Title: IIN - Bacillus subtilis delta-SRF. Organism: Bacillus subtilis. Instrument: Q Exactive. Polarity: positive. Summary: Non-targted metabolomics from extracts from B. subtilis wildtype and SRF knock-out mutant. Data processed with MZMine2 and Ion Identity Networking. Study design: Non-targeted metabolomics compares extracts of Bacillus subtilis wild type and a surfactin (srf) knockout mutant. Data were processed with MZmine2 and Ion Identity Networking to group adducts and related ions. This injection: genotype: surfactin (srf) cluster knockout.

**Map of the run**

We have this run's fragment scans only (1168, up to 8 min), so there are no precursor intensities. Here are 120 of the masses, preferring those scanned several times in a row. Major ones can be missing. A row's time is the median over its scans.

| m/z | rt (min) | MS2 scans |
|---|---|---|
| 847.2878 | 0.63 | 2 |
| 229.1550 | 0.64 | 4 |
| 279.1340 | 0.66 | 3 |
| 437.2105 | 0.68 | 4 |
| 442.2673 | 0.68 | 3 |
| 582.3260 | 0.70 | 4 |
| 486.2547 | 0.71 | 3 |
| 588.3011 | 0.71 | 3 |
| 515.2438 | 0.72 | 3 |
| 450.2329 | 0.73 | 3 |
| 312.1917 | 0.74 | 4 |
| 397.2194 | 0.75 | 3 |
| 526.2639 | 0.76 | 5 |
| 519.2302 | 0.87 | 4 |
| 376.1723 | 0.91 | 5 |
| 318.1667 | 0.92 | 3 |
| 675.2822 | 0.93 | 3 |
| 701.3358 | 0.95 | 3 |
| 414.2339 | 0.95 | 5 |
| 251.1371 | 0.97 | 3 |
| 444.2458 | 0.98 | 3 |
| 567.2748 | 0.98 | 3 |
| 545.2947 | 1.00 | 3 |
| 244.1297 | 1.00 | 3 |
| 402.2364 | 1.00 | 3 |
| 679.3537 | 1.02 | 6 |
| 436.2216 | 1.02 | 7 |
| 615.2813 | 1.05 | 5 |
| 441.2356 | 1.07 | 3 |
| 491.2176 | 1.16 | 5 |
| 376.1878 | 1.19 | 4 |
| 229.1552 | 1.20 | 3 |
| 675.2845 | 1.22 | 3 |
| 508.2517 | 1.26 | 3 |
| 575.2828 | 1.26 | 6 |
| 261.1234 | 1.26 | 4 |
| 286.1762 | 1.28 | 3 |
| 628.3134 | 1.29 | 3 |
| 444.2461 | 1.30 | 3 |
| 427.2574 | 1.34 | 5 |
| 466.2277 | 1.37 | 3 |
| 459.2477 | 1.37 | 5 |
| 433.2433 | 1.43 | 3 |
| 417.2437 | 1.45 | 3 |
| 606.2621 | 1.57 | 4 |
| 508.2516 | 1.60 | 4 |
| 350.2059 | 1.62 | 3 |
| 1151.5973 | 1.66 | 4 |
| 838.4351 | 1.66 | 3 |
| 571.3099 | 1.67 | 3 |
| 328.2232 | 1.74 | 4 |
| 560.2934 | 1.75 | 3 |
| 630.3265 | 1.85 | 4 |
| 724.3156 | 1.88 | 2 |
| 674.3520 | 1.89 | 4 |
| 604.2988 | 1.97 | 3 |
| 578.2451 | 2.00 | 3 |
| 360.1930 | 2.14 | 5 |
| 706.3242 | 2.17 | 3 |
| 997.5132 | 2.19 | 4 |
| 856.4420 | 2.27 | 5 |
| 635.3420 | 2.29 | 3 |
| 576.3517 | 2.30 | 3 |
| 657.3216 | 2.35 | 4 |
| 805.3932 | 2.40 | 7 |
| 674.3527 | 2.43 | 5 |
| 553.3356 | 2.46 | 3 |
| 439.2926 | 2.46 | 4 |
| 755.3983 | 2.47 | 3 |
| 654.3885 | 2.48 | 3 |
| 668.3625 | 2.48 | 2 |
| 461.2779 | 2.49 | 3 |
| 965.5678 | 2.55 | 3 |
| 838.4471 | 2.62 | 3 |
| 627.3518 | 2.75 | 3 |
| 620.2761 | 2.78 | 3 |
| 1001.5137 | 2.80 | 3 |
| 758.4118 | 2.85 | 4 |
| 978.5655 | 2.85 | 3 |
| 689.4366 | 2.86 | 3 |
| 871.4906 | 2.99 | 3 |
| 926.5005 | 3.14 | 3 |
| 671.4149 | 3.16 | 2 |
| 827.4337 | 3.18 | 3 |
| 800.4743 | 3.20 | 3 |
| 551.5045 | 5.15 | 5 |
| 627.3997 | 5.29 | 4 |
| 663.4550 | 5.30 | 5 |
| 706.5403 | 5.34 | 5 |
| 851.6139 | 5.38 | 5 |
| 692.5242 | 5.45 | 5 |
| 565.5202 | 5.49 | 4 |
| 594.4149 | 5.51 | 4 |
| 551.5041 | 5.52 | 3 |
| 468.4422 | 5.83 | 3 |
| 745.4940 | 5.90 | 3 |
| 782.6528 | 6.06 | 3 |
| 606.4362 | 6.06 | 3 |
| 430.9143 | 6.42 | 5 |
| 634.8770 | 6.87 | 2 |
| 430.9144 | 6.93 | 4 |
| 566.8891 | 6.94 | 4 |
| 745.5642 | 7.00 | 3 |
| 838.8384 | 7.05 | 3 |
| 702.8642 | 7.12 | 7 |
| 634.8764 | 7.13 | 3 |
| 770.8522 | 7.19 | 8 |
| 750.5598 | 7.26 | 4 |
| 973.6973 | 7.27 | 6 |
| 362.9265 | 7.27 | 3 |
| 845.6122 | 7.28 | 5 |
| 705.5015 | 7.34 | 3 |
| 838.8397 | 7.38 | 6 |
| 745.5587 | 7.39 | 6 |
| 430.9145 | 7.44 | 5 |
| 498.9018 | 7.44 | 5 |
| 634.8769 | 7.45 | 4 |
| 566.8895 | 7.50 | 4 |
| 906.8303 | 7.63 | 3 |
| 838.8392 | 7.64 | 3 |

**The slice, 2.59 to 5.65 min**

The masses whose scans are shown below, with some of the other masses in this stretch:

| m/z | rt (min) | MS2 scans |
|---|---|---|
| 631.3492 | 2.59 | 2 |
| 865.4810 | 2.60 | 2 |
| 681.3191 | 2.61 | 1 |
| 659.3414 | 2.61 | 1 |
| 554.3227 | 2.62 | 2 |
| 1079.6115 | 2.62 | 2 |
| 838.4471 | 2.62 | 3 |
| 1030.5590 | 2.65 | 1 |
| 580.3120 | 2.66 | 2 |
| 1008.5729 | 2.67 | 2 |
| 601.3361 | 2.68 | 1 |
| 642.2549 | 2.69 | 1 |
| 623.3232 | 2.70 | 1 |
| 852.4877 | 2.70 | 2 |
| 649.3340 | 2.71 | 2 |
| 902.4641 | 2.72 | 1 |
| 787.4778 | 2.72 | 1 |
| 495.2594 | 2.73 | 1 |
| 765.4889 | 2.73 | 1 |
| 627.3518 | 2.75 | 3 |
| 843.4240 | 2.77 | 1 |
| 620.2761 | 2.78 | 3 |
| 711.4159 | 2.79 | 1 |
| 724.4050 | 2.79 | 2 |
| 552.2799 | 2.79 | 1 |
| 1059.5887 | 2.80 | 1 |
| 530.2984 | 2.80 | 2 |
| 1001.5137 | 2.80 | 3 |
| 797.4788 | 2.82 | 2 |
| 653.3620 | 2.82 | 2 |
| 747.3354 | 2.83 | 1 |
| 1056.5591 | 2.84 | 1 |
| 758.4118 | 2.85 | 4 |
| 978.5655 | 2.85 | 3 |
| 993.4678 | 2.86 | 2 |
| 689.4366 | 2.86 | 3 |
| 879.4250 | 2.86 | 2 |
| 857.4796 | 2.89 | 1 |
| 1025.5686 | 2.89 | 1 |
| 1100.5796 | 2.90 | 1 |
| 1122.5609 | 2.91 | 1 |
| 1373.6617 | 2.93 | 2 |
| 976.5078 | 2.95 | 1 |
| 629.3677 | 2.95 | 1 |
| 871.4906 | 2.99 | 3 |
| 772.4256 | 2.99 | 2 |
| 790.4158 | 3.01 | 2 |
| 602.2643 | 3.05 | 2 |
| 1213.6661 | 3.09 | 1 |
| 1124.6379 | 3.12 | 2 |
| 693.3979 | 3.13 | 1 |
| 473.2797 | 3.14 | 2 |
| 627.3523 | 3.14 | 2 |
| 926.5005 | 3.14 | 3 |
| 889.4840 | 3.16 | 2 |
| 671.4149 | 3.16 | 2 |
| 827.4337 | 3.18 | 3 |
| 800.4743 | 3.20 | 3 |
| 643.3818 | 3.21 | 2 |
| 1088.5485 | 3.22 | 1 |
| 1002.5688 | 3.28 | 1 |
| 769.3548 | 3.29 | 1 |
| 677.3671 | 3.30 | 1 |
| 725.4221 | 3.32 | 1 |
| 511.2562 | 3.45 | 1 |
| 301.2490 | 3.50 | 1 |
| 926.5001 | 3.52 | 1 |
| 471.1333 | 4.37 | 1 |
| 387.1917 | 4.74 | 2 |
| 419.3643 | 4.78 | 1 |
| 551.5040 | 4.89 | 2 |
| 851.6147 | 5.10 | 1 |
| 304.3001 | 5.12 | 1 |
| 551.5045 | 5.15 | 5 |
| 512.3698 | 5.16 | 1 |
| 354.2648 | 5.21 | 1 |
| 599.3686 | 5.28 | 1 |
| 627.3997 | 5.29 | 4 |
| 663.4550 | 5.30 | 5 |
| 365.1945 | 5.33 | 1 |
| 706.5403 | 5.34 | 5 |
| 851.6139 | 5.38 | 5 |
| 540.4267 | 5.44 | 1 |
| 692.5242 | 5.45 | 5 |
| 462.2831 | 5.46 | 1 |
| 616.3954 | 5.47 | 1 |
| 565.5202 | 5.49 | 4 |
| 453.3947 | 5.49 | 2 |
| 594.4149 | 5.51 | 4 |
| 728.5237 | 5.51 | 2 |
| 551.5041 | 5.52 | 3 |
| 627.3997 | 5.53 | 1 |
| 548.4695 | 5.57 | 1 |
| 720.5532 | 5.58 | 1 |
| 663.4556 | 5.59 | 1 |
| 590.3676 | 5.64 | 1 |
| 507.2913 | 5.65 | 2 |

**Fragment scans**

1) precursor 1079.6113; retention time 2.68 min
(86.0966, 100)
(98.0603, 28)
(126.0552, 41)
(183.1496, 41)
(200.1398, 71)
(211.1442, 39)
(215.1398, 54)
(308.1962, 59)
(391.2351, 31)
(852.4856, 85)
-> Tentatively CCC(C)C(NC(=O)C(N)CC(N)=O)C(=O)N1CCCC1C(=O)N1CCCC1C(=O)NC(CC(C)C)C(=O)NC(C(=O)NC(CCC(N)=O)C(=O)NC(C(=O)N1CCCC1C(=O)NC(C(=O)O)C(C)C)C(C)O)C(C)O or a related isomer (C49H82N12O15, [M+H]+). Confidence 0.51.
Peak formulas, by exact mass:
86.0966 C5H12N+
98.0603 C5H8NO+
126.0552 C6H8NO2+
183.1496 C10H19N2O+
200.1398 C9H18N3O2+
211.1442 C11H19N2O2+
215.1398 C10H19N2O3+
308.1962 C14H24N6O2+•
Possible structures for C49H82N12O15 [M+H]+ (probability):
CCC(C)C(NC(=O)C(N)CC(N)=O)C(=O)N1CCCC1C(=O)N1CCCC1C(=O)NC(CC(C)C)C(=O)NC(C(=O)NC(CCC(N)=O)C(=O)NC(C(=O)N1CCCC1C(=O)NC(C(=O)O)C(C)C)C(C)O)C(C)O 29%
none of these 71%

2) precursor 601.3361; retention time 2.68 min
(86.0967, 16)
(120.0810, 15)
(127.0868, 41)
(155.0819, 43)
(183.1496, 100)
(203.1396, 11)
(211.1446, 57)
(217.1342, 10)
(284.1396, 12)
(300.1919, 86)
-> Fragments with one fitting formula: 155.0819 C7H11N2O2+, 127.0868 C6H11N2O+, 120.0810 C8H10N+, 86.0967 C5H12N+.

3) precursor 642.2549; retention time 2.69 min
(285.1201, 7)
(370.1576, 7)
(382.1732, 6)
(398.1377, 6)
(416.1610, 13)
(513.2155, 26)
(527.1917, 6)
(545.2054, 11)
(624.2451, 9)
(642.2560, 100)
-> C29H41N5NaO8S+; most likely C29H41N5O8S as [M+Na]+. No structure assigned. Confidence 0.83.
Peak formulas, by exact mass:
285.1201 C11H17N4O5+
513.2155 C24H34N4NaO5S+
545.2054 C24H34N4NaO7S+ (C5H7NO lost)
624.2451 C29H39N5NaO7S+ (H2O lost)
642.2560 C29H41N5NaO8S+ precursor
Possible structures for C29H41N5O8S [M+Na]+ (probability):
CSCCC(NC(=O)CCC(N)C(=O)O)C(=O)N1CCCC1C(=O)NC(Cc1ccccc1)C(=O)N1CCCC1C(=O)O (in silico) 21%
none of these 79%

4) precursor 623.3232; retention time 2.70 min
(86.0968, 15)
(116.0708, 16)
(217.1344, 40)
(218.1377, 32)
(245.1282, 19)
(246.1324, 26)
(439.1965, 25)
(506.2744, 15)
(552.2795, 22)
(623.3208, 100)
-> Fragments with one fitting formula: 116.0708 C5H10NO2+, 86.0968 C5H12N+.

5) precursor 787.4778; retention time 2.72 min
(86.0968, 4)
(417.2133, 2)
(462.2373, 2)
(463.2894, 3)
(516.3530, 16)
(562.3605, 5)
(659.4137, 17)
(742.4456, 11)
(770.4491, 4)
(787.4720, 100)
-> Fragments with one fitting formula: 86.0968 C5H12N+.

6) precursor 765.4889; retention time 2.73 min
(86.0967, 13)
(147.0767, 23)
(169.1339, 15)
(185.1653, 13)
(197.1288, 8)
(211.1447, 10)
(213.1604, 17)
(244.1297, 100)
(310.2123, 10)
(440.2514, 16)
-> C37H65N8O9+; most likely C37H64N8O9 as [M+H]+. No structure assigned. Confidence 0.76.
Peak formulas, by exact mass:
86.0967 C5H12N+
147.0767 C5H11N2O3+
169.1339 C9H17N2O+
185.1653 C10H21N2O+
197.1288 C10H17N2O2+
211.1447 C11H19N2O2+
213.1604 C11H21N2O2+
244.1297 C10H18N3O4+
310.2123 C16H28N3O3+
440.2514 C20H34N5O6+

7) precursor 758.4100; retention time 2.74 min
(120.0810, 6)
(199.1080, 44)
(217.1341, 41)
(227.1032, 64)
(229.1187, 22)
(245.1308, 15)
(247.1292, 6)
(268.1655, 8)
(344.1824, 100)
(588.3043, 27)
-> C37H56N7O10+; most likely C37H55N7O10 as [M+H]+. No structure assigned. Confidence 0.85.
Peak formulas, by exact mass:
120.0810 C8H10N+
199.1080 C9H15N2O3+
217.1341 C13H17N2O+
227.1032 C10H15N2O4+
229.1187 C10H17N2O4+
247.1292 C10H19N2O5+
268.1655 C13H22N3O3+
588.3043 C29H42N5O8+
Possible structures for C37H55N7O10 [M+H]+ (probability):
CC(NC(=O)C(N)C(C)C)C(=O)N1CCCC1C(=O)NC(Cc1ccccc1)C(=O)N1CCCC1C(=O)NC(CCC(=O)O)C(=O)NC(C(=O)O)C(C)C (in silico) 22%
none of these 78%

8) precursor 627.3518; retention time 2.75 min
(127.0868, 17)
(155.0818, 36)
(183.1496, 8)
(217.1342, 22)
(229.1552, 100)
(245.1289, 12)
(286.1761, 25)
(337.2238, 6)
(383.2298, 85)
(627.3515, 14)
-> [M+H]+ of C32H46N6O7; probably Isoleucine, L-prolyl-phenylalanyl-prolylglycyl-prolyl-, CCC(C)C(NC(=O)C1CCCN1C(=O)CNC(=O)C1CCCN1C(=O)C(Cc1ccccc1)NC(=O)C1CCCN1)C(=O)O or a near isomer. Confidence 0.72. Likely class: Polypeptides.
Peak formulas, by exact mass:
127.0868 C6H11N2O+
155.0818 C7H11N2O2+
183.1496 C10H19N2O+
217.1342 C13H17N2O+
229.1552 C11H21N2O3+
245.1289 C14H17N2O2+
286.1761 C13H24N3O4+
383.2298 C18H31N4O5+
627.3515 C32H47N6O7+ precursor

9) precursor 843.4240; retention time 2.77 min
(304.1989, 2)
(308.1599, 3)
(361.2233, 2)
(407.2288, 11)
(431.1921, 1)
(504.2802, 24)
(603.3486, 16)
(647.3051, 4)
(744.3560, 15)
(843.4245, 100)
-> Tentative composition C38H60N8NaO12+. Confidence 0.58.
Peak formulas, by exact mass:
304.1989 C12H26N5O4+
843.4245 C38H60N8NaO12+ precursor
Possible structures for C38H60N8O12 [M+Na]+ (probability):
CC(C)CC(NC(=O)C(NC(=O)C1CCCN1C(=O)C(CCC(=O)O)NC(=O)C1CCC(=O)N1)C(C)C)C(=O)NCC(=O)N1CCCC1C(=O)NC(C(=O)O)C(C)C (in silico) 10%
none of these 90%

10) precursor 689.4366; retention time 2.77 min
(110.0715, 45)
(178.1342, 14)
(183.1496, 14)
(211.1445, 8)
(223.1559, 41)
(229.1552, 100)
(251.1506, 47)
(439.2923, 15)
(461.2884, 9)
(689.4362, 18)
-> Tentatively CC(C)CC(NC(=O)C1CCCN1C(=O)C(CC(C)C)NC(=O)C1CCCN1C(=O)C(CC(C)C)NC(=O)C(N)Cc1cnc[nH]1)C(=O)O or a related isomer (C34H56N8O7, [M+H]+). Confidence 0.51.
Peak formulas, by exact mass:
110.0715 C5H8N3+
178.1342 C10H16N3+
183.1496 C10H19N2O+
211.1445 C11H19N2O2+
223.1559 C11H19N4O+
229.1552 C11H21N2O3+
251.1506 C12H19N4O2+
461.2884 C23H37N6O4+
689.4362 C34H57N8O7+ precursor
Possible structures for C34H56N8O7 [M+H]+ (probability):
CC(C)CC(NC(=O)C1CCCN1C(=O)C(CC(C)C)NC(=O)C1CCCN1C(=O)C(CC(C)C)NC(=O)C(N)Cc1cnc[nH]1)C(=O)O 31%
CC(C)CC(N)C(=O)NC(Cc1cnc[nH]1)C(=O)NC(CC(C)C)C(=O)N1CCCC1C(=O)NC(CC(C)C)C(=O)N1CCCC1C(=O)O 4%
none of these 65%

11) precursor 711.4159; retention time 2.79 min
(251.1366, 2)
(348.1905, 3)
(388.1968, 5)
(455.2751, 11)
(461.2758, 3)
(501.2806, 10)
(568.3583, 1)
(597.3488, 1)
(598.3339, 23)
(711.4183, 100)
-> Comes out with scan 10, and together they fit one molecule, C34H56N8O7, as [M+H]+ there and [M+Na]+ here. That would make the ion C34H56N8NaO7+.
Peak formulas, by exact mass:
388.1968 C17H27N5NaO4+
568.3583 C28H47N7NaO4+
597.3488 C28H46N8NaO5+
711.4183 C34H56N8NaO7+ precursor
Possible structures for C34H56N8O7 [M+Na]+ (probability):
CC(C)CC(NC(=O)C1CCCN1C(=O)C(CC(C)C)NC(=O)C1CCCN1C(=O)C(CC(C)C)NC(=O)C(N)Cc1cnc[nH]1)C(=O)O 27%
none of these 73%

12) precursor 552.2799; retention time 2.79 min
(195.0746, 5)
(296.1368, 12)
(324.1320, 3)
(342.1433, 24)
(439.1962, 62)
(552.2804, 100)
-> Tentatively CC(C)CC(NC(=O)C1CCCN1C(=O)C(Cc1ccccc1)NC(=O)C1CCCN1C(=O)CN)C(=O)O or a related isomer (C27H39N5O6, [M+Na]+). Confidence 0.52.
Peak formulas, by exact mass:
195.0746 C7H12N2NaO3+
342.1433 C16H21N3NaO4+
439.1962 C21H28N4NaO5+
552.2804 C27H39N5NaO6+ precursor

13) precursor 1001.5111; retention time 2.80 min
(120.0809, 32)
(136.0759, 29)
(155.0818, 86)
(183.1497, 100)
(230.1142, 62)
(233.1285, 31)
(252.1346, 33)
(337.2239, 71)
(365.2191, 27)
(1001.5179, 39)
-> Tentatively CCC(C)C(NC(=O)C1CCCN1C(=O)CNC(=O)C1CCCN1C(=O)C(Cc1ccccc1)NC(=O)C1CCCN1C(=O)C(N)Cc1ccc(O)cc1)C(=O)N1CCCC1C(=O)NC(CC(N)=O)C(=O)O or a related isomer (C50H68N10O12, [M+H]+). Confidence 0.52.
Peak formulas, by exact mass:
120.0809 C8H10N+
136.0759 C8H10NO+
155.0818 C7H11N2O2+
183.1497 C10H19N2O+
230.1142 C9H16N3O4+
233.1285 C13H17N2O2+
252.1346 C12H18N3O3+
1001.5179 C50H69N10O12+ precursor
Possible structures for C50H68N10O12 [M+H]+ (probability):
CCC(C)C(NC(=O)C1CCCN1C(=O)CNC(=O)C1CCCN1C(=O)C(Cc1ccccc1)NC(=O)C1CCCN1C(=O)C(N)Cc1ccc(O)cc1)C(=O)N1CCCC1C(=O)NC(CC(N)=O)C(=O)O 39%
none of these 61%

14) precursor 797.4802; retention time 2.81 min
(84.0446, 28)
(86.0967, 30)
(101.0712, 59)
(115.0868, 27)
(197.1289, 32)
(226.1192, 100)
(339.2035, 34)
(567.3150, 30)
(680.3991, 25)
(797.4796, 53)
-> Tentative composition C37H65N8O11+. Confidence 0.61.
Peak formulas, by exact mass:
84.0446 C4H6NO+
86.0967 C5H12N+
101.0712 C4H9N2O+
115.0868 C5H11N2O+
197.1289 C10H17N2O2+
226.1192 C10H16N3O3+
567.3150 C26H43N6O8+
680.3991 C32H54N7O9+
797.4796 C37H65N8O11+ precursor

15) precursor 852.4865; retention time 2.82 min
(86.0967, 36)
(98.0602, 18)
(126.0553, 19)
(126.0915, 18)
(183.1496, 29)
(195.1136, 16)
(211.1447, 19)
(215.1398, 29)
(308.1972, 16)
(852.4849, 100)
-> Fragments with one fitting formula: 126.0915 C7H12NO+, 126.0553 C6H8NO2+, 98.0602 C5H8NO+, 86.0967 C5H12N+.

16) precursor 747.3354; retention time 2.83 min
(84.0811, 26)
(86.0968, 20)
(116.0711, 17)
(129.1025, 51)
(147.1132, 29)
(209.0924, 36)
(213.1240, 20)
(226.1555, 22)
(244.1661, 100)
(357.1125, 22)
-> Fragments with one fitting formula: 147.1132 C6H15N2O2+, 129.1025 C6H13N2O+, 116.0711 C5H10NO2+, 86.0968 C5H12N+, 84.0811 C5H10N+.

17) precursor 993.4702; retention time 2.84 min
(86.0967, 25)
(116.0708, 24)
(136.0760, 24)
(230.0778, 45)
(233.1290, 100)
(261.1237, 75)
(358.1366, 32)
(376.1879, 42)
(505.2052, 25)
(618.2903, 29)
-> C47H65N10O14+; most likely C47H64N10O14 as [M+H]+. No structure assigned. Confidence 0.72.
Peak formulas, by exact mass:
86.0967 C5H12N+
116.0708 C5H10NO2+
136.0760 C8H10NO+
230.0778 C8H12N3O5+
233.1290 C13H17N2O2+
261.1237 C14H17N2O3+

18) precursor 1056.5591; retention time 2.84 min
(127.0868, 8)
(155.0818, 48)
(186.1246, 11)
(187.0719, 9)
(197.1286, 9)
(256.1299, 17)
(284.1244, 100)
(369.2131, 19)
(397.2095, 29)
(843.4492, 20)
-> Fragments with one fitting formula: 155.0818 C7H11N2O2+, 127.0868 C6H11N2O+.

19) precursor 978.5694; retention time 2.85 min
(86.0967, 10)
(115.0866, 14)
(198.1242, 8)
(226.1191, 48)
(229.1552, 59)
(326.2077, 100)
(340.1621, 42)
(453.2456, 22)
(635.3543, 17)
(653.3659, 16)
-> Fragments with one fitting formula: 115.0866 C5H11N2O+, 86.0967 C5H12N+.

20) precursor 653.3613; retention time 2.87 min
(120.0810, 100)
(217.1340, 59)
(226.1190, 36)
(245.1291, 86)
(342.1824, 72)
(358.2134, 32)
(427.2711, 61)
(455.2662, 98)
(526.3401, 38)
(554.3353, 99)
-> C29H49N8O9+; most likely C29H48N8O9 as [M+H]+. No structure assigned. A better scan would help confirm this. Confidence 0.80.
Peak formulas, by exact mass:
120.0810 C8H10N+
217.1340 C13H17N2O+
226.1190 C10H16N3O3+
245.1291 C14H17N2O2+
342.1824 C19H24N3O3+
358.2134 C20H28N3O3+
554.3353 C28H42N8O4+•

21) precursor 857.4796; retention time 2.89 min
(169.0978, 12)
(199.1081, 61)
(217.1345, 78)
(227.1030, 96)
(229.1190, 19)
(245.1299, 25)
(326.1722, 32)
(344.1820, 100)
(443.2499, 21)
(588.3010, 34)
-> Tentative composition C42H65N8O11+. Confidence 0.68.
Peak formulas, by exact mass:
169.0978 C8H13N2O2+
199.1081 C9H15N2O3+
217.1345 C13H17N2O+
227.1030 C10H15N2O4+
229.1190 C10H17N2O4+
245.1299 C14H17N2O2+
344.1820 C15H26N3O6+
588.3010 C24H42N7O10+
Possible structures for C42H64N8O11 [M+H]+ (probability):
CC(NC(=O)C(NC(=O)C(N)C(C)C)C(C)C)C(=O)N1CCCC1C(=O)NC(Cc1ccccc1)C(=O)N1CCCC1C(=O)NC(CCC(=O)O)C(=O)NC(C(=O)O)C(C)C (in silico) 11%
none of these 89%

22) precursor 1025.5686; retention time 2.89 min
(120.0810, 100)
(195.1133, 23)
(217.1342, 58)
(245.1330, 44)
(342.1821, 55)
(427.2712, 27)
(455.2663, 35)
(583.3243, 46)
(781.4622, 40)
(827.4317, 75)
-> Tentative composition C50H77N10O13+. Confidence 0.53.
Peak formulas, by exact mass:
120.0810 C8H10N+
195.1133 C10H15N2O2+
217.1342 C13H17N2O+
342.1821 C19H24N3O3+

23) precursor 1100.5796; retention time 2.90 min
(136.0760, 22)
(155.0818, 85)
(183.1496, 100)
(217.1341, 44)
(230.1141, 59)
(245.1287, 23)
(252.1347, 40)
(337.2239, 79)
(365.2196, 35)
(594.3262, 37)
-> Tentatively CCC(C)C(NC(=O)C1CCCN1C(=O)CNC(=O)C1CCCN1C(=O)C(Cc1ccccc1)NC(=O)C1CCCN1C(=O)C(Cc1ccc(O)cc1)NC(=O)C(N)C(C)C)C(=O)N1CCCC1C(=O)NC(CC(N)=O)C(=O)O or a related isomer (C55H77N11O13, [M+H]+). Confidence 0.51.
Peak formulas, by exact mass:
136.0760 C8H10NO+
155.0818 C7H11N2O2+
183.1496 C10H19N2O+
217.1341 C13H17N2O+
230.1141 C9H16N3O4+
245.1287 C14H17N2O2+
252.1347 C12H18N3O3+
Possible structures for C55H77N11O13 [M+H]+ (probability):
CCC(C)C(NC(=O)C1CCCN1C(=O)CNC(=O)C1CCCN1C(=O)C(Cc1ccccc1)NC(=O)C1CCCN1C(=O)C(Cc1ccc(O)cc1)NC(=O)C(N)C(C)C)C(=O)N1CCCC1C(=O)NC(CC(N)=O)C(=O)O 20%
none of these 80%

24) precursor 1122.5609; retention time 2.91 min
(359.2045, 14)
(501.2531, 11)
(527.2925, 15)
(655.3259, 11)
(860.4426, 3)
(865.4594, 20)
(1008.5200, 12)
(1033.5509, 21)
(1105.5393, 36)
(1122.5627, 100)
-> Comes out with scan 23, and together they fit one molecule, C55H77N11O13, as [M+H]+ there and [M+Na]+ here. The ion is then C55H77N11NaO13+.

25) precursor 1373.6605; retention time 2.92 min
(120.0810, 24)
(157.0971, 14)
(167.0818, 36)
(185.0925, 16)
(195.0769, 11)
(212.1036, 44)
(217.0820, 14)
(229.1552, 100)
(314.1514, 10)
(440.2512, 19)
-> Fragments with one fitting formula: 167.0818 C8H11N2O2+, 157.0971 C7H13N2O2+, 120.0810 C8H10N+.

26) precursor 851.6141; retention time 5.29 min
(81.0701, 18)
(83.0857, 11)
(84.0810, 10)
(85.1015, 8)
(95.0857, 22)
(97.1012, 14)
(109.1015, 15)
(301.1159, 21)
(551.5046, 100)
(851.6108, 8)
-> C44H88N2O11P+; most likely C44H87N2O11P as [M+H]+. No structure assigned. Confidence 0.91. Likely class: Glycerophospholipids.
Peak formulas, by exact mass:
81.0701 C6H9+
83.0857 C6H11+
84.0810 C5H10N+
85.1015 C6H13+
95.0857 C7H11+
97.1012 C7H13+
109.1015 C8H13+
301.1159 C9H22N2O7P+
551.5046 C35H67O4+
851.6108 C44H88N2O11P+ precursor
Possible structures for C44H87N2O11P [M+H]+ (probability):
CCC(C)CCCCCCCCCCCCC(=O)OCC(COP(=O)(O)OCC(O)COC(=O)C(N)CCCCN)OC(=O)CCCCCCCCCCC(C)CC 29%
CCCCCCCCCCCCCCCC(=O)OCC(COP(=O)(O)OCC(O)COC(=O)C(N)CCCCN)OC(=O)CCCCCCCCCCCCCCC 17%
CCCCCCCCCCCCCCCCC(=O)OCC(COP(=O)(O)OCC(O)COC(=O)C(N)CCCCN)OC(=O)CCCCCCCCCCCCCC 13%
none of these 41%

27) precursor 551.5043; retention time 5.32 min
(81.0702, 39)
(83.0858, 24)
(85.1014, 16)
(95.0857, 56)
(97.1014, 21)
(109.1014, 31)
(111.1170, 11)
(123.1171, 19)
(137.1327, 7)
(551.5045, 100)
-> Tentative composition C35H67O4+. Confidence 0.70.
Peak formulas, by exact mass:
81.0702 C6H9+
83.0858 C6H11+
85.1014 C6H13+
95.0857 C7H11+
97.1014 C7H13+
109.1014 C8H13+
111.1170 C8H15+
123.1171 C9H15+
137.1327 C10H17+
551.5045 C35H67O4+ precursor

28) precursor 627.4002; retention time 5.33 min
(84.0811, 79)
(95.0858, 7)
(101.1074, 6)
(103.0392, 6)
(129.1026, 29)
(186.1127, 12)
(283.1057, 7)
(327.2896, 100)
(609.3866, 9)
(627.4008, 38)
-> Fragments with one fitting formula: 129.1026 C6H13N2O+, 103.0392 C4H7O3+, 101.1074 C5H13N2+, 95.0858 C7H11+, 84.0811 C5H10N+. Candidate ion formulas, none certain: C36H55N2O7+ 0.45; C29H60N2O10P+ 0.32; C34H56N2NaO7+ 0.15.

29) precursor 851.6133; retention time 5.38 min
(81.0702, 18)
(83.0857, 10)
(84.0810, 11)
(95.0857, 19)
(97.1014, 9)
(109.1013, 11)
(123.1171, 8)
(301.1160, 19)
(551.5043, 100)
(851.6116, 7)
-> C44H88N2O11P+; most likely C44H87N2O11P as [M+H]+. No structure assigned. Confidence 0.91. Likely class: Glycerophospholipids.
Peak formulas, by exact mass:
81.0702 C6H9+
83.0857 C6H11+
84.0810 C5H10N+
95.0857 C7H11+
97.1014 C7H13+
109.1013 C8H13+
123.1171 C9H15+
301.1160 C9H22N2O7P+
551.5043 C35H67O4+
851.6116 C44H88N2O11P+ precursor
Possible structures for C44H87N2O11P [M+H]+ (probability):
CCC(C)CCCCCCCCCCCCC(=O)OCC(COP(=O)(O)OCC(O)COC(=O)C(N)CCCCN)OC(=O)CCCCCCCCCCC(C)CC 29%
CCCCCCCCCCCCCCCC(=O)OCC(COP(=O)(O)OCC(O)COC(=O)C(N)CCCCN)OC(=O)CCCCCCCCCCCCCCC 17%
CCCCCCCCCCCCCCCCC(=O)OCC(COP(=O)(O)OCC(O)COC(=O)C(N)CCCCN)OC(=O)CCCCCCCCCCCCCC 13%
none of these 41%

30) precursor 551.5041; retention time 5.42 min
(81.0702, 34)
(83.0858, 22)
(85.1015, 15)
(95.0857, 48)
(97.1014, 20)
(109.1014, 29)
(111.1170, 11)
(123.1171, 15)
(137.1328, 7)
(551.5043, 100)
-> Tentative composition C35H67O4+. Confidence 0.70. Likely class: Glycerolipids.
Peak formulas, by exact mass:
81.0702 C6H9+
83.0858 C6H11+
85.1015 C6H13+
95.0857 C7H11+
97.1014 C7H13+
109.1014 C8H13+
111.1170 C8H15+
123.1171 C9H15+
137.1328 C10H17+
551.5043 C35H67O4+ precursor

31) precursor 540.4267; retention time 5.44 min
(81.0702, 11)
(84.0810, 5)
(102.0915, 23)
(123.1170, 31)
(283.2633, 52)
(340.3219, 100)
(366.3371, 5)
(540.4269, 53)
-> Composition C31H58NO6+; not identified further. Confidence 0.99. Likely class: Fatty Acyls.
Peak formulas, by exact mass:
81.0702 C6H9+
84.0810 C5H10N+
102.0915 C5H12NO+
123.1170 C9H15+
283.2633 C18H35O2+
340.3219 C21H42NO2+
366.3371 C23H44NO2+
540.4269 C31H58NO6+ precursor

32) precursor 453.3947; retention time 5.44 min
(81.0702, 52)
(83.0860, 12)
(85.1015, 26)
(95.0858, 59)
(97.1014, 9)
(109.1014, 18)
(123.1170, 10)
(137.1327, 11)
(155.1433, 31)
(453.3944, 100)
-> Composition C28H53O4+; not identified further. Confidence 0.98. Likely class: Glycerolipids.
Peak formulas, by exact mass:
81.0702 C6H9+
83.0860 C6H11+
85.1015 C6H13+
95.0858 C7H11+
97.1014 C7H13+
109.1014 C8H13+
123.1170 C9H15+
137.1327 C10H17+
155.1433 C10H19O+
453.3944 C28H53O4+ precursor

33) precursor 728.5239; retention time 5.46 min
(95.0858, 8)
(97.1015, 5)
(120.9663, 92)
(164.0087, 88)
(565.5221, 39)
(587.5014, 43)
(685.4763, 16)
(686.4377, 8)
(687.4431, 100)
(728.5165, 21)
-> Tentative composition C38H76NNaO8P+.

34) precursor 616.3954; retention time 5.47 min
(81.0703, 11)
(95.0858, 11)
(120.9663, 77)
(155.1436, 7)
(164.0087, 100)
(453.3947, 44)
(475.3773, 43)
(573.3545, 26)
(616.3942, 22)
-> [M+Na]+ of PE 25:0, C30H60NO8P. Confidence 0.97.
Peak formulas, by exact mass:
81.0703 C6H9+
95.0858 C7H11+
155.1436 C10H19O+
164.0087 C2H8NNaO4P+
453.3947 C28H53O4+
475.3773 C28H52NaO4+
573.3545 C28H55NaO8P+ (C2H5N lost)
616.3942 C30H60NNaO8P+ precursor

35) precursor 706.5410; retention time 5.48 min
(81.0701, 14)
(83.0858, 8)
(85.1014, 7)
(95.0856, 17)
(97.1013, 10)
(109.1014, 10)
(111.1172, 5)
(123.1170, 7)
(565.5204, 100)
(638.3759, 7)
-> phosphatidylethanolamine; PE 33:0; C38H76NO8P; [M+H]+.
Peak formulas, by exact mass:
81.0701 C6H9+
83.0858 C6H11+
85.1014 C6H13+
95.0856 C7H11+
97.1013 C7H13+
109.1014 C8H13+
111.1172 C8H15+
123.1170 C9H15+
565.5204 C36H69O4+

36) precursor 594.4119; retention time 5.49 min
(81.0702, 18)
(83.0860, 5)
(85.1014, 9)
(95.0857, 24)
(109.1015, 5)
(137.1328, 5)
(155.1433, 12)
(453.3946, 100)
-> Elutes with scan 34, and together they fit one molecule, C30H60NO8P, as [M+Na]+ there and [M+H]+ here. Level 3: PE 25:0 | C30H60NO8P | [M+H]+.
Peak formulas, by exact mass:
81.0702 C6H9+
83.0860 C6H11+
85.1014 C6H13+
95.0857 C7H11+
109.1015 C8H13+
137.1328 C10H17+
155.1433 C10H19O+
453.3946 C28H53O4+

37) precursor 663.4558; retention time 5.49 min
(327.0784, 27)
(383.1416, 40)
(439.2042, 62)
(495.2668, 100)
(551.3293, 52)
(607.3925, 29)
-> Tentatively Tris(2,4-di-tert-butylphenyl)phosphate, CC(C)(C)c1ccc(OP(=O)(Oc2ccc(C(C)(C)C)cc2C(C)(C)C)Oc2ccc(C(C)(C)C)cc2C(C)(C)C)c(C(C)(C)C)c1 (C42H63O4P, [M+H]+). Confidence 0.63. Likely class: Organic phosphoric acids and derivatives.
Peak formulas, by exact mass:
327.0784 C18H16O4P+
383.1416 C22H24O4P+
439.2042 C26H32O4P+
495.2668 C30H40O4P+
551.3293 C34H48O4P+
607.3925 C38H56O4P+ (C4H8 lost)
Possible structures for C42H63O4P [M+H]+ (probability):
Tris(2,4-di-tert-butylphenyl)phosphate, CC(C)(C)c1ccc(OP(=O)(Oc2ccc(C(C)(C)C)cc2C(C)(C)C)Oc2ccc(C(C)(C)C)cc2C(C)(C)C)c(C(C)(C)C)c1 63%
tris(3,5-ditert-butylphenyl) phosphate, CC(C)(C)c1cc(OP(=O)(Oc2cc(C(C)(C)C)cc(C(C)(C)C)c2)Oc2cc(C(C)(C)C)cc(C(C)(C)C)c2)cc(C(C)(C)C)c1 4%
none of these 33%

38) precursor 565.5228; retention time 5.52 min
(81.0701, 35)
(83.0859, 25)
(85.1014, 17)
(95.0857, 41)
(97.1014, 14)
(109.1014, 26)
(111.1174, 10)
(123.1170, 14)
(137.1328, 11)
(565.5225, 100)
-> Tentative composition C36H69O4+.
Peak formulas, by exact mass:
81.0701 C6H9+
83.0859 C6H11+
85.1014 C6H13+
95.0857 C7H11+
97.1014 C7H13+
109.1014 C8H13+
111.1174 C8H15+
123.1170 C9H15+
137.1328 C10H17+
565.5225 C36H69O4+ precursor

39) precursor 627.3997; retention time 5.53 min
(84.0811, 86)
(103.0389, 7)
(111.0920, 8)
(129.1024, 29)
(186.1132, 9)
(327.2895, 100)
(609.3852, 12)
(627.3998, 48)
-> Fragments with one fitting formula: 129.1024 C6H13N2O+, 111.0920 C6H11N2+, 103.0389 C4H7O3+, 84.0811 C5H10N+. Candidate ion formulas, none certain: C29H60N2O10P+ 0.43; C34H56N2NaO7+ 0.35; C36H55N2O7+ 0.16.

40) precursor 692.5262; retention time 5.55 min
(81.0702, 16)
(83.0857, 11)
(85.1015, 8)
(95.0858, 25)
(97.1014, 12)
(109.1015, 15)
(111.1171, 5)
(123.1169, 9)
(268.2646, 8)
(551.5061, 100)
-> PE 32:0, C37H74NO8P, [M+H]+; phosphatidylethanolamine by its class-specific fragments.
Peak formulas, by exact mass:
81.0702 C6H9+
83.0857 C6H11+
85.1015 C6H13+
95.0858 C7H11+
97.1014 C7H13+
109.1015 C8H13+
111.1171 C8H15+
123.1169 C9H15+
268.2646 C17H34NO+
551.5061 C35H67O4+

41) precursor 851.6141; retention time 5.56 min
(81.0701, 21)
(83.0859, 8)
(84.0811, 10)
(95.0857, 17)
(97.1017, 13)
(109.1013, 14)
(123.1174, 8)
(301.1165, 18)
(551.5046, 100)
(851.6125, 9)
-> C44H88N2O11P+; most likely C44H87N2O11P as [M+H]+. No structure assigned. Confidence 0.91. Likely class: Glycerophospholipids.
Peak formulas, by exact mass:
81.0701 C6H9+
83.0859 C6H11+
84.0811 C5H10N+
95.0857 C7H11+
97.1017 C7H13+
109.1013 C8H13+
123.1174 C9H15+
301.1165 C9H22N2O7P+
551.5046 C35H67O4+
851.6125 C44H88N2O11P+ precursor
Possible structures for C44H87N2O11P [M+H]+ (probability):
CCC(C)CCCCCCCCCCCCC(=O)OCC(COP(=O)(O)OCC(O)COC(=O)C(N)CCCCN)OC(=O)CCCCCCCCCCC(C)CC 29%
CCCCCCCCCCCCCCCC(=O)OCC(COP(=O)(O)OCC(O)COC(=O)C(N)CCCCN)OC(=O)CCCCCCCCCCCCCCC 17%
CCCCCCCCCCCCCCCCC(=O)OCC(COP(=O)(O)OCC(O)COC(=O)C(N)CCCCN)OC(=O)CCCCCCCCCCCCCC 13%
none of these 41%

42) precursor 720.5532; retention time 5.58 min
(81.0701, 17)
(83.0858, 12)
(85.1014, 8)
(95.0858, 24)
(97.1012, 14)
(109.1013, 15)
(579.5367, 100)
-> phosphatidylethanolamine; PE 34:0; C39H78NO8P; [M+H]+.
Peak formulas, by exact mass:
81.0701 C6H9+
83.0858 C6H11+
85.1014 C6H13+
95.0858 C7H11+
97.1012 C7H13+
109.1013 C8H13+
579.5367 C37H71O4+

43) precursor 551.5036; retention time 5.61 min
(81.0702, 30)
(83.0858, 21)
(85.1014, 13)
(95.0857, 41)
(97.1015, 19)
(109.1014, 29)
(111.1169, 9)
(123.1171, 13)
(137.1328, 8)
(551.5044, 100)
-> Tentative composition C35H67O4+. Confidence 0.70. Likely class: Glycerolipids.
Peak formulas, by exact mass:
81.0702 C6H9+
83.0858 C6H11+
85.1014 C6H13+
95.0857 C7H11+
97.1015 C7H13+
109.1014 C8H13+
111.1169 C8H15+
123.1171 C9H15+
137.1328 C10H17+
551.5044 C35H67O4+ precursor

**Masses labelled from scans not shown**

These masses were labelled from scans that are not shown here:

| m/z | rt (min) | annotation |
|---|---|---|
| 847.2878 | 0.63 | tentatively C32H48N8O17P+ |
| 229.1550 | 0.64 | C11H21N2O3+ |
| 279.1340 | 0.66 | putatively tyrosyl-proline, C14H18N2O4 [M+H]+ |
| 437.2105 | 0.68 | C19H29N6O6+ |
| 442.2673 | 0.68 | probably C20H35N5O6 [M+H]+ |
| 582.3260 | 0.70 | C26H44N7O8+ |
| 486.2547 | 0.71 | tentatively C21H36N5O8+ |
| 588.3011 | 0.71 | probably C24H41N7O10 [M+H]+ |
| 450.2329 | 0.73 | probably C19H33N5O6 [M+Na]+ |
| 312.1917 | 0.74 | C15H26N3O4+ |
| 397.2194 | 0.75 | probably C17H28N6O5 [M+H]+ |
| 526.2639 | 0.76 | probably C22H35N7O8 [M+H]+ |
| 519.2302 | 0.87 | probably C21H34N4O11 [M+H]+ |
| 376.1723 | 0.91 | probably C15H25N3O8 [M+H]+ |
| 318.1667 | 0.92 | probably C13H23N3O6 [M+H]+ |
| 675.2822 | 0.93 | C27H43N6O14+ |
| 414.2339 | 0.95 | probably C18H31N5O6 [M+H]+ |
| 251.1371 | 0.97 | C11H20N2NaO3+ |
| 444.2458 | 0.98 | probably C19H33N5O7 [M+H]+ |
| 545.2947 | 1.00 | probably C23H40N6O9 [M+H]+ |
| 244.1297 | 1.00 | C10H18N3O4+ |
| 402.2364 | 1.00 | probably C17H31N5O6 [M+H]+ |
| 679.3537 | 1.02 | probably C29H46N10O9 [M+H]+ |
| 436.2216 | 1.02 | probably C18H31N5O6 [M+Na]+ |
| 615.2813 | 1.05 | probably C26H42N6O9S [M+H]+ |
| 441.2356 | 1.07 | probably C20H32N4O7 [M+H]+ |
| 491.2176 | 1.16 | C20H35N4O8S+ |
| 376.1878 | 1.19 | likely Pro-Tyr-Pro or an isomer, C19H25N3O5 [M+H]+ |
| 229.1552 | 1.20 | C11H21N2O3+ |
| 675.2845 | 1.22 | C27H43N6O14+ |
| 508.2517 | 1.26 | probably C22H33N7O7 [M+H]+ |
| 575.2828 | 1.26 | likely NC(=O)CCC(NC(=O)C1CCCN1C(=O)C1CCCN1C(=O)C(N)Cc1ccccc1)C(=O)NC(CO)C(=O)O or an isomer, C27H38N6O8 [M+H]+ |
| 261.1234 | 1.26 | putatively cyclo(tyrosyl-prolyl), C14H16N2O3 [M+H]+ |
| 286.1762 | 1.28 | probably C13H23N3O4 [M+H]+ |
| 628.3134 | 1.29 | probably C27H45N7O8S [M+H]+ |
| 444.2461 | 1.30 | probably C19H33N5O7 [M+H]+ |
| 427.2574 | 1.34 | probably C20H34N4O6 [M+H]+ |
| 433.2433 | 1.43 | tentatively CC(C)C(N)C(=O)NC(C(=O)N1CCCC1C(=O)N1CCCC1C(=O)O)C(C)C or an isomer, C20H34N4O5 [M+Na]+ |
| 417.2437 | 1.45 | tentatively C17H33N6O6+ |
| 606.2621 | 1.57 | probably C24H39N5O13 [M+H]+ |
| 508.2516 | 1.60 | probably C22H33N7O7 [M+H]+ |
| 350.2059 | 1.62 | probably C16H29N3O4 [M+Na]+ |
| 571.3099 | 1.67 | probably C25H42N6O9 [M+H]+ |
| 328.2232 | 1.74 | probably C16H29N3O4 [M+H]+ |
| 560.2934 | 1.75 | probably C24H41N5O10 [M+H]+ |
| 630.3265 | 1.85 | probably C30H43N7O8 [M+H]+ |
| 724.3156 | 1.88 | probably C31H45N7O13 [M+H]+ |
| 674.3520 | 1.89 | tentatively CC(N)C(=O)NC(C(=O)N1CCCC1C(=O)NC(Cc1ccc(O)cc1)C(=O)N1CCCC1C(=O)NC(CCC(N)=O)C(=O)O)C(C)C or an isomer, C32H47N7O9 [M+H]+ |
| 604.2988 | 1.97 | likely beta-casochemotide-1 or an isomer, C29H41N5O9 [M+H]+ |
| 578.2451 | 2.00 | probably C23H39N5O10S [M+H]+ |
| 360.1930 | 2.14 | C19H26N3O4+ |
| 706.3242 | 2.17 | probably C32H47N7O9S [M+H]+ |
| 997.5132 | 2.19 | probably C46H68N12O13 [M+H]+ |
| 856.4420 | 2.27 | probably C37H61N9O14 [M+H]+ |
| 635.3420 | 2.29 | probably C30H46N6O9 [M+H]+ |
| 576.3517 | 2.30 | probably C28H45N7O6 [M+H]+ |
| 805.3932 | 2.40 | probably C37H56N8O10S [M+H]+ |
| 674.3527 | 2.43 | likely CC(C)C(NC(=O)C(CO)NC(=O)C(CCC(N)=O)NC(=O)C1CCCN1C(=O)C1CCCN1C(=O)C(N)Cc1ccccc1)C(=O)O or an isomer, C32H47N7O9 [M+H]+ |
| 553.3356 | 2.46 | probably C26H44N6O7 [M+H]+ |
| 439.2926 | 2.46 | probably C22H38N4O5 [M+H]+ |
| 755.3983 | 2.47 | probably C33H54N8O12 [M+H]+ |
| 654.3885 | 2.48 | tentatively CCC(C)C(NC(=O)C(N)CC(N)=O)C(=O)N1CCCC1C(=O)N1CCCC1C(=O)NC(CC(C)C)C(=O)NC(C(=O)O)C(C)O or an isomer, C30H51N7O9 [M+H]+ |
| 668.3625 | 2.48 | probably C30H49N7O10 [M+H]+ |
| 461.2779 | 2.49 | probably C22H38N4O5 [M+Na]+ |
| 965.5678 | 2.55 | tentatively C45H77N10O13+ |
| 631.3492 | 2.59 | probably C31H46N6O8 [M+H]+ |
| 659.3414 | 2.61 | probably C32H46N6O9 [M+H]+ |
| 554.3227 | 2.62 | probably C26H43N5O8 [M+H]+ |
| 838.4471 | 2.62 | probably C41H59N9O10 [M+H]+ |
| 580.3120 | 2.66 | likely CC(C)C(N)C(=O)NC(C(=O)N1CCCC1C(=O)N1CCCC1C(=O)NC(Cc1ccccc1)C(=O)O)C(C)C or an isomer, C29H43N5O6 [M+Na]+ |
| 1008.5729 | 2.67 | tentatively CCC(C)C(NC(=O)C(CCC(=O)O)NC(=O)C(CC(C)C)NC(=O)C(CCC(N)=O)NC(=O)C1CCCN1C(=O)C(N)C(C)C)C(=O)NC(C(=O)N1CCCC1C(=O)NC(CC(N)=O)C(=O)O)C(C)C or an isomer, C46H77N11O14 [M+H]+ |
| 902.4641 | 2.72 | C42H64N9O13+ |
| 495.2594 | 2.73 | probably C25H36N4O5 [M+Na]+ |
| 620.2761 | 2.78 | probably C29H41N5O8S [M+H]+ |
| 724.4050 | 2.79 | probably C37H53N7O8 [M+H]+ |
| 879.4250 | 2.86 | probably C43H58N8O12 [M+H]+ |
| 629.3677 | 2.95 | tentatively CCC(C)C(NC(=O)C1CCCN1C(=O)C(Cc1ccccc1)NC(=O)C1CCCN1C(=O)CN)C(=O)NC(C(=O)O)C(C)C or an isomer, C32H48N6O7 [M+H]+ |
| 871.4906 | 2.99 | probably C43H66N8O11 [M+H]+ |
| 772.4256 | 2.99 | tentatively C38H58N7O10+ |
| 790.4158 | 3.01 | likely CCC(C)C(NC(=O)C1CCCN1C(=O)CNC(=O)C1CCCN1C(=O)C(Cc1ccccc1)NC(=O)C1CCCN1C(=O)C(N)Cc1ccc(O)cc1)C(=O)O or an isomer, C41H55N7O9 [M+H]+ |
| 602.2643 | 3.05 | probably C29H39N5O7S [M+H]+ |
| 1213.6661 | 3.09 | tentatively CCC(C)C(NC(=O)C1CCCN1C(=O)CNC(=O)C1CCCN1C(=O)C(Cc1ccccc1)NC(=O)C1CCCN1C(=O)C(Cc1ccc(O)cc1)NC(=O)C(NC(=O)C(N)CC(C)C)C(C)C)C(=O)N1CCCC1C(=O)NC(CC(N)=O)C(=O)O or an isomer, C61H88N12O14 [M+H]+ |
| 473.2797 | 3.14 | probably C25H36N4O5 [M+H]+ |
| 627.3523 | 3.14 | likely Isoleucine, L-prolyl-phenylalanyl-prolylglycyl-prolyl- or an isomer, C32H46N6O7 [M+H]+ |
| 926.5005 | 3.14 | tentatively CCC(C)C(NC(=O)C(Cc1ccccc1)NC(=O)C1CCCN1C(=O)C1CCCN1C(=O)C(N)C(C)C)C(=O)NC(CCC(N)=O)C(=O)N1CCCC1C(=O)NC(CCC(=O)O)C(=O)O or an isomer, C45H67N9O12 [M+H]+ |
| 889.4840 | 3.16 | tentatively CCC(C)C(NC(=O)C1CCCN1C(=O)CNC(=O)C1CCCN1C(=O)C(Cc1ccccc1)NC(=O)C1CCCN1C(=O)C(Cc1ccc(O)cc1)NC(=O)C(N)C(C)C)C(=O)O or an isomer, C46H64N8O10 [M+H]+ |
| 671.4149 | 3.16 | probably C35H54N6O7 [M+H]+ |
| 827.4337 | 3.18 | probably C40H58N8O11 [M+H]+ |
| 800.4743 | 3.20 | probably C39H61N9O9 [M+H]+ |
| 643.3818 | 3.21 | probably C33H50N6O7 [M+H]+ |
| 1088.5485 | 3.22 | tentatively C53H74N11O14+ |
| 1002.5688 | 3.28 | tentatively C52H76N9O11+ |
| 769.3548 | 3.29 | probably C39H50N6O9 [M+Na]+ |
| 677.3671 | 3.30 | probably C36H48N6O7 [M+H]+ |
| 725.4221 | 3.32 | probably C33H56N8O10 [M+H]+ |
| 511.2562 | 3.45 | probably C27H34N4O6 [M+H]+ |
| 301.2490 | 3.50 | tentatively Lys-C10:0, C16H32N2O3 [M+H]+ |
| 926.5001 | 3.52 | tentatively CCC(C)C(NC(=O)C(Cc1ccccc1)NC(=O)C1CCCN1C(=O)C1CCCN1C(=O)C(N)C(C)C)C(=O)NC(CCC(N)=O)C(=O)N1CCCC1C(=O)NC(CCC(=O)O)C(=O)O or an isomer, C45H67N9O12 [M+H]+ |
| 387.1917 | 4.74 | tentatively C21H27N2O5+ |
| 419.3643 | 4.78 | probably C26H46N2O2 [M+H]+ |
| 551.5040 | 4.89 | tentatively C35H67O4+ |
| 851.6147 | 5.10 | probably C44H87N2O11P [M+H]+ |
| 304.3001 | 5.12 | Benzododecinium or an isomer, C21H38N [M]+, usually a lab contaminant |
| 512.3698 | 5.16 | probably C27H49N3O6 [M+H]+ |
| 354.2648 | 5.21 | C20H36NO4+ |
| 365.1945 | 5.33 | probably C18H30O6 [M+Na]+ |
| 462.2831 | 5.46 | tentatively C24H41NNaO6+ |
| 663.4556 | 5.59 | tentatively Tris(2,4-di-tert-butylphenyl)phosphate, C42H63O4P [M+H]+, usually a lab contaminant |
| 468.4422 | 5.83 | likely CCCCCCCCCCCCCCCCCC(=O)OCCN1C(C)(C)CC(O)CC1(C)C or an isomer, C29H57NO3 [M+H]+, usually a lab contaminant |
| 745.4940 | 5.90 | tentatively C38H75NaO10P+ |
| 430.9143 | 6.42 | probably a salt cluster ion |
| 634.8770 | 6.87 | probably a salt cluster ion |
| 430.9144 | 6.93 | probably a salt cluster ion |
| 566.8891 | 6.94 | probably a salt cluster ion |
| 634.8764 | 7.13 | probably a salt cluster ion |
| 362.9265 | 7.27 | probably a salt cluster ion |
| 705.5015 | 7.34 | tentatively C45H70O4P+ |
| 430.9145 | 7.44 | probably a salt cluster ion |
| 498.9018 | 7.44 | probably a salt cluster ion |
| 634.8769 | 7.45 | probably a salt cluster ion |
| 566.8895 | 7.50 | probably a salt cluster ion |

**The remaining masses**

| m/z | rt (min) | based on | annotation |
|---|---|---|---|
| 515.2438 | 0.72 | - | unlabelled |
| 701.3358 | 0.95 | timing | probably [M+Na]+ of the molecule that gives 679.3537 (C29H46N10O9) |
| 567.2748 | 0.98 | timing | probably [M+Na]+ of the molecule that gives 545.2947 (C23H40N6O9) |
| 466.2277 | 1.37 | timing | probably [M+Na]+ of the molecule that gives 444.2461 (C19H33N5O7) |
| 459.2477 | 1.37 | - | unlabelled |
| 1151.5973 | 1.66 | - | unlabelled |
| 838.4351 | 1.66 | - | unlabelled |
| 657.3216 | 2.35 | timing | probably [M+Na]+ of the molecule that gives 635.3420 (C30H46N6O9) |
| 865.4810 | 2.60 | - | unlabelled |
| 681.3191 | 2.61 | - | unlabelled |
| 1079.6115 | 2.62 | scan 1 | tentatively CCC(C)C(NC(=O)C(N)CC(N)=O)C(=O)N1CCCC1C(=O)N1CCCC1C(=O)NC(CC(C)C)C(=O)NC(C(=O)NC(CCC(N)=O)C(=O)NC(C(=O)N1CCCC1C(=O)NC(C(=O)O)C(C)C)C(C)O)C(C)O or an isomer, C49H82N12O15 [M+H]+ |
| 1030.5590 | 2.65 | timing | probably [M+Na]+ of the molecule that gives 1008.5729 (C46H77N11O14) |
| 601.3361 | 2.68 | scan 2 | unlabelled |
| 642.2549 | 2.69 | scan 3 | probably C29H41N5O8S [M+Na]+ |
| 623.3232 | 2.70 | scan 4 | unlabelled |
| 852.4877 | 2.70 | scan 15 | unlabelled |
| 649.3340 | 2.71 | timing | probably [M+Na]+ of the molecule that gives 627.3518 (C32H46N6O7) |
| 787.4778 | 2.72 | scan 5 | unlabelled |
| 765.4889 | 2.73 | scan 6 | probably C37H64N8O9 [M+H]+ |
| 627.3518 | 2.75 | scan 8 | likely Isoleucine, L-prolyl-phenylalanyl-prolylglycyl-prolyl- or an isomer, C32H46N6O7 [M+H]+ |
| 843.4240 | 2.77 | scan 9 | tentatively C38H60N8NaO12+ |
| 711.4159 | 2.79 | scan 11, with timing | probably [M+Na]+ of the molecule that gives 689.4366 (C34H56N8O7) |
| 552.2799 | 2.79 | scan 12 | tentatively CC(C)CC(NC(=O)C1CCCN1C(=O)C(Cc1ccccc1)NC(=O)C1CCCN1C(=O)CN)C(=O)O or an isomer, C27H39N5O6 [M+Na]+ |
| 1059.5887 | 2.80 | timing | probably [2M+H]+ of the molecule that gives 552.2799 (C27H39N5O6) |
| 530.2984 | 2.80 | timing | probably [M+H]+ of the molecule that gives 552.2799 (C27H39N5O6) |
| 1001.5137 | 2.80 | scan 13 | tentatively CCC(C)C(NC(=O)C1CCCN1C(=O)CNC(=O)C1CCCN1C(=O)C(Cc1ccccc1)NC(=O)C1CCCN1C(=O)C(N)Cc1ccc(O)cc1)C(=O)N1CCCC1C(=O)NC(CC(N)=O)C(=O)O or an isomer, C50H68N10O12 [M+H]+ |
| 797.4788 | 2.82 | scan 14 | tentatively C37H65N8O11+ |
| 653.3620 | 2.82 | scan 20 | probably C29H48N8O9 [M+H]+ |
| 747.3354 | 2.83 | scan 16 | unlabelled |
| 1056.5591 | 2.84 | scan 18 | unlabelled |
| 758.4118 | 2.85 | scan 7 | probably C37H55N7O10 [M+H]+ |
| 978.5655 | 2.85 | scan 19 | unlabelled |
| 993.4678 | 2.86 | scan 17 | probably C47H64N10O14 [M+H]+ |
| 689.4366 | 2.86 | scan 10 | tentatively CC(C)CC(NC(=O)C1CCCN1C(=O)C(CC(C)C)NC(=O)C1CCCN1C(=O)C(CC(C)C)NC(=O)C(N)Cc1cnc[nH]1)C(=O)O or an isomer, C34H56N8O7 [M+H]+ |
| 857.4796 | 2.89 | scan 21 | tentatively C42H65N8O11+ |
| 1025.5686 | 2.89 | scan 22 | tentatively C50H77N10O13+ |
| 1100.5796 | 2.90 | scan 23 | tentatively CCC(C)C(NC(=O)C1CCCN1C(=O)CNC(=O)C1CCCN1C(=O)C(Cc1ccccc1)NC(=O)C1CCCN1C(=O)C(Cc1ccc(O)cc1)NC(=O)C(N)C(C)C)C(=O)N1CCCC1C(=O)NC(CC(N)=O)C(=O)O or an isomer, C55H77N11O13 [M+H]+ |
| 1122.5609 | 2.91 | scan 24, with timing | probably [M+Na]+ of the molecule that gives 1100.5796 (C55H77N11O13) |
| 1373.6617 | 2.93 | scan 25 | unlabelled |
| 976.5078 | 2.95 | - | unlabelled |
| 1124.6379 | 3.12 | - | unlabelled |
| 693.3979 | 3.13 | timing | probably [M+Na]+ of the molecule that gives 671.4149 (C35H54N6O7) |
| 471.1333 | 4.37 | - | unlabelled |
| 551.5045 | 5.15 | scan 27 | tentatively C35H67O4+ |
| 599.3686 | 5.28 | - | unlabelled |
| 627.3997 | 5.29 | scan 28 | unlabelled |
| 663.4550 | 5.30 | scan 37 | tentatively Tris(2,4-di-tert-butylphenyl)phosphate, C42H63O4P [M+H]+, usually a lab contaminant |
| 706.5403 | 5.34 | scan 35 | PE 33:0, C38H76NO8P [M+H]+ |
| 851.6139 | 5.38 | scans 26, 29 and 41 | probably C44H87N2O11P [M+H]+ |
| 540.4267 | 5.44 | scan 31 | C31H58NO6+ |
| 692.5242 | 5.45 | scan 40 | PE 32:0, C37H74NO8P [M+H]+ |
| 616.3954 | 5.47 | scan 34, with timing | probably [M+Na]+ of the molecule that gives 594.4149 (PE 25:0) |
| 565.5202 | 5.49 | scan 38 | tentatively C36H69O4+ |
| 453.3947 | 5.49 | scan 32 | C28H53O4+ |
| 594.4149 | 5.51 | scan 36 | PE 25:0, C30H60NO8P [M+H]+ |
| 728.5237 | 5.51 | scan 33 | tentatively C38H76NNaO8P+ |
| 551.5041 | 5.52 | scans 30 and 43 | tentatively C35H67O4+ |
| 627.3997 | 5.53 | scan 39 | unlabelled |
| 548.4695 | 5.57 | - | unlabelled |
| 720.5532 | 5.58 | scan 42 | PE 34:0, C39H78NO8P [M+H]+ |
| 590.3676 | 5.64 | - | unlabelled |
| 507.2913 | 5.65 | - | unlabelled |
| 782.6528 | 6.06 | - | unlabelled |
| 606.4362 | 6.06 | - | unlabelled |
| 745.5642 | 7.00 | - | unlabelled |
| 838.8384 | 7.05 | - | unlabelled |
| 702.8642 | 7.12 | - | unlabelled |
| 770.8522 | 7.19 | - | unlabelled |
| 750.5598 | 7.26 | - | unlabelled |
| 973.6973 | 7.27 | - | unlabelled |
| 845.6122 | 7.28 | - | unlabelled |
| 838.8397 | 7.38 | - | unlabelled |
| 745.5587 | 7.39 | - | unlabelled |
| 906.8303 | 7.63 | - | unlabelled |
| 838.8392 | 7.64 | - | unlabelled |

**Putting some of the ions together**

- At 1.00 min, 2 masses probably come from one molecule, C23H40N6O9: 545.2947 [M+H]+ and 567.2748 [M+Na]+.
- At 1.02 min, 2 masses probably come from one molecule, C29H46N10O9: 679.3537 [M+H]+ and 701.3358 [M+Na]+.
- At 1.30 min, 2 masses probably come from one molecule, C19H33N5O7: 444.2461 [M+H]+ and 466.2277 [M+Na]+.
- At 2.29 min, 2 masses probably come from one molecule, C30H46N6O9: 635.3420 [M+H]+ and 657.3216 [M+Na]+.
- At 2.67 min, 2 masses probably come from one molecule, tentatively CCC(C)C(NC(=O)C(CCC(=O)O)NC(=O)C(CC(C)C)NC(=O)C(CCC(N)=O)NC(=O)C1CCCN1C(=O)C(N)C(C)C)C(=O)NC(C(=O)N1CCCC1C(=O)NC(CC(N)=O)C(=O)O)C(C)C or an isomer (C46H77N11O14): 1008.5729 [M+H]+ and 1030.5590 [M+Na]+.
- At 2.75 min, 2 masses probably come from one molecule, likely Isoleucine, L-prolyl-phenylalanyl-prolylglycyl-prolyl- or an isomer (C32H46N6O7): 627.3518 [M+H]+ and 649.3340 [M+Na]+.
- At 2.79 min, 3 masses probably come from one molecule, tentatively CC(C)CC(NC(=O)C1CCCN1C(=O)C(Cc1ccccc1)NC(=O)C1CCCN1C(=O)CN)C(=O)O or an isomer (C27H39N5O6): 552.2799 [M+Na]+, 530.2984 [M+H]+ and 1059.5887 [2M+H]+.
- At 2.86 min, 2 masses probably come from one molecule, tentatively CC(C)CC(NC(=O)C1CCCN1C(=O)C(CC(C)C)NC(=O)C1CCCN1C(=O)C(CC(C)C)NC(=O)C(N)Cc1cnc[nH]1)C(=O)O or an isomer (C34H56N8O7): 689.4366 [M+H]+ and 711.4159 [M+Na]+.
- At 2.90 min, 2 masses probably come from one molecule, tentatively CCC(C)C(NC(=O)C1CCCN1C(=O)CNC(=O)C1CCCN1C(=O)C(Cc1ccccc1)NC(=O)C1CCCN1C(=O)C(Cc1ccc(O)cc1)NC(=O)C(N)C(C)C)C(=O)N1CCCC1C(=O)NC(CC(N)=O)C(=O)O or an isomer (C55H77N11O13): 1100.5796 [M+H]+ and 1122.5609 [M+Na]+.
- At 3.16 min, 2 masses probably come from one molecule, C35H54N6O7: 671.4149 [M+H]+ and 693.3979 [M+Na]+.
- At 5.51 min, 2 masses probably come from one molecule, PE 25:0 (C30H60NO8P): 594.4149 [M+H]+ and 616.3954 [M+Na]+.